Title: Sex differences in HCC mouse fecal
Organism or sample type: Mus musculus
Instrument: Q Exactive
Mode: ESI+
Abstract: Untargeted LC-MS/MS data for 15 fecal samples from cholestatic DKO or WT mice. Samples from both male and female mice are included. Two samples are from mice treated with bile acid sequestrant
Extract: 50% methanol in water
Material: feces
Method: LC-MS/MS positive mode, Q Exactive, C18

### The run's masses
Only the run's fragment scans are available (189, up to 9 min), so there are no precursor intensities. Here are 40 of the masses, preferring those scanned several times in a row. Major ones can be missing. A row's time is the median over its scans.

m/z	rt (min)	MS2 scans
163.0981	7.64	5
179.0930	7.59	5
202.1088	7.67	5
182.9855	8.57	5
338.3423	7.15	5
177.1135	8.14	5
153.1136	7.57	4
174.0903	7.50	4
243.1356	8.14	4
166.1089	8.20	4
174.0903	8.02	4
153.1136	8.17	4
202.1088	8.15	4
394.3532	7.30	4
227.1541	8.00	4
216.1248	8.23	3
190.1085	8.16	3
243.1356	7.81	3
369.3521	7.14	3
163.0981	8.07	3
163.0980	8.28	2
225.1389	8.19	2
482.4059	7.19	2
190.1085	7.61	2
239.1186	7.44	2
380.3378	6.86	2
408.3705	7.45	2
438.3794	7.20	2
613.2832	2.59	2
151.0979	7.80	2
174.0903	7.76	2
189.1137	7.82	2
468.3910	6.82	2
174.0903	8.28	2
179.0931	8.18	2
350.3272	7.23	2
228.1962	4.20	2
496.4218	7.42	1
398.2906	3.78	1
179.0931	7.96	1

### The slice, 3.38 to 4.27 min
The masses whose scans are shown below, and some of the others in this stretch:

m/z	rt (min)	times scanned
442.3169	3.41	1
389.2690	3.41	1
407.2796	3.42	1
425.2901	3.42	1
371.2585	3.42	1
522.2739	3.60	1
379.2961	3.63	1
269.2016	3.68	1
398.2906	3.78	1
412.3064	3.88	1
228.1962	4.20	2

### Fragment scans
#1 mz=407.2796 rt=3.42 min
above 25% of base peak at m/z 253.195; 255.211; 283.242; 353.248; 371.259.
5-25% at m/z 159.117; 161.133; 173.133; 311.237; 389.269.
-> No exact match. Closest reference: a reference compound, CC(CCC(=O)OCC=CCO)C1CCC2C3C(O)CC4CC(O)CCC4(C)C3CC(=O)C12C ([M+H]+ 477.3211), shifted by -70.0419 (-C4H6O). So [M+H]+ of C24H38O5. The link is tentative.
Peaks:
  159.117 C12H15+
  161.133 C12H17+
  255.211 C19H27+ (C5H12O5 lost)
  353.248 C24H33O2+ (3 H2O lost)
  371.259 C24H35O3+ (2 H2O lost)
  389.269 C24H37O4+ (H2O lost)

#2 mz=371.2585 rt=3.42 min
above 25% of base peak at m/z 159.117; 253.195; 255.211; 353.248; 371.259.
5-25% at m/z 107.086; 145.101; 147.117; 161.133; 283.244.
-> Elutes with scan 1, and the two masses fit one molecule, C24H38O5, as [M+H]+ there and [M+H-2H2O]+ here. The ion is then C24H35O3+.
Peaks:
  107.086 C8H11+
  145.101 C11H13+
  147.117 C11H15+
  159.117 C12H15+
  161.133 C12H17+
  253.195 C19H25+ (C5H10O3 lost)
  255.211 C19H27+ (C5H8O3 lost)
  353.248 C24H33O2+ (H2O lost)
  371.259 C24H35O3+ (precursor)

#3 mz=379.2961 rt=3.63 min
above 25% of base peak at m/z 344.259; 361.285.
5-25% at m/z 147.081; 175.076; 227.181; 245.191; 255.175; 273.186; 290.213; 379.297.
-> Ion C22H39N2O3+, likely [M+H]+ of C22H38N2O3; structure open. Estimated probability 0.90.
Peaks:
  147.081 C10H11O+
  175.076 C11H11O2+
  245.191 C17H25O+ (C5H14N2O2 lost)
  290.213 C18H28NO2+ (C4H11NO lost)
  344.259 C22H34NO2+ (H2O + NH3 lost)
  361.285 C22H37N2O2+ (H2O lost)
  379.297 C22H39N2O3+ (precursor)

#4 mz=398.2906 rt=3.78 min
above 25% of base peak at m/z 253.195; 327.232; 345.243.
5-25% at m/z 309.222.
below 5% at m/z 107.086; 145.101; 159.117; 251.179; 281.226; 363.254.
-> Ion C22H40NO5+, likely [M+NH4]+ of C22H36O5; structure open. Estimated probability 0.97. Class: Steroids and steroid derivatives.
Ranked candidates for C22H36O5 [M+NH4]+:
  Bisnorcholic acid, CC(C(=O)O)C1CCC2C3C(O)CC4CC(O)CCC4(C)C3CC(O)C12C 0.40
  Dinoravicholic acid, CC(C(=O)O)C1C(O)CC2C3C(O)CC4CC(O)CCC4(C)C3CCC21C 0.08
  Dinorhyocholic acid, CC(C(=O)O)C1CCC2C3C(O)C(O)C4CC(O)CCC4(C)C3CCC12C 0.05
  none of these 0.47
Peaks:
  159.117 C12H15+
  253.195 C19H25+
  309.222 C22H29O+
  327.232 C22H31O2+
  345.243 C22H33O3+ (2 H2O + NH3 lost)

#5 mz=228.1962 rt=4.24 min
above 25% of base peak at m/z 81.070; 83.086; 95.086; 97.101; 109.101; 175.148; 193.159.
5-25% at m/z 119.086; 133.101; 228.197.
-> Ion formula C13H26NO2+; adduct and structure open. Estimated probability 1.00. Class: Fatty Acyls.
Peaks:
  81.070 C6H9+ (C7H17NO2 lost)
  83.086 C6H11+ (C7H15NO2 lost)
  95.086 C7H11+ (C6H15NO2 lost)
  97.101 C7H13+ (C6H13NO2 lost)
  109.101 C8H13+ (C5H13NO2 lost)
  119.086 C9H11+
  133.101 C10H13+
  175.148 C13H19+ (2 H2O + NH3 lost)
  193.159 C13H21O+ (H2O + NH3 lost)
  228.197 C13H26NO2+ (precursor)

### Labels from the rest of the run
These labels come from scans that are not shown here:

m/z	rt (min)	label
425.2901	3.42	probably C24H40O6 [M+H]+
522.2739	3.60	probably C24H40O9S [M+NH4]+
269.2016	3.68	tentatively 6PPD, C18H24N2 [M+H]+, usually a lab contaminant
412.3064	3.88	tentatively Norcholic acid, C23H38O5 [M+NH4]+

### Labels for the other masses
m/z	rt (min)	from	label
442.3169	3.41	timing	probably [M+NH4]+ of the molecule that gives 425.2901 (C24H40O6)
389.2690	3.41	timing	probably [M+H-2H2O]+ of the molecule that gives 425.2901 (C24H40O6)
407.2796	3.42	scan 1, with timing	probably [M+H-H2O]+ of the molecule that gives 425.2901 (C24H40O6)
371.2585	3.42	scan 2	C24H35O3+
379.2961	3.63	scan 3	probably C22H38N2O3 [M+H]+
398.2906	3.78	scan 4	probably C22H36O5 [M+NH4]+
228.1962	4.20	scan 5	C13H26NO2+

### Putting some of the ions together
- At 3.42 min, 4 masses probably come from one molecule, C24H40O6: 425.2901 [M+H]+, 442.3169 [M+NH4]+, 407.2796 [M+H-H2O]+ and 389.2690 [M+H-2H2O]+.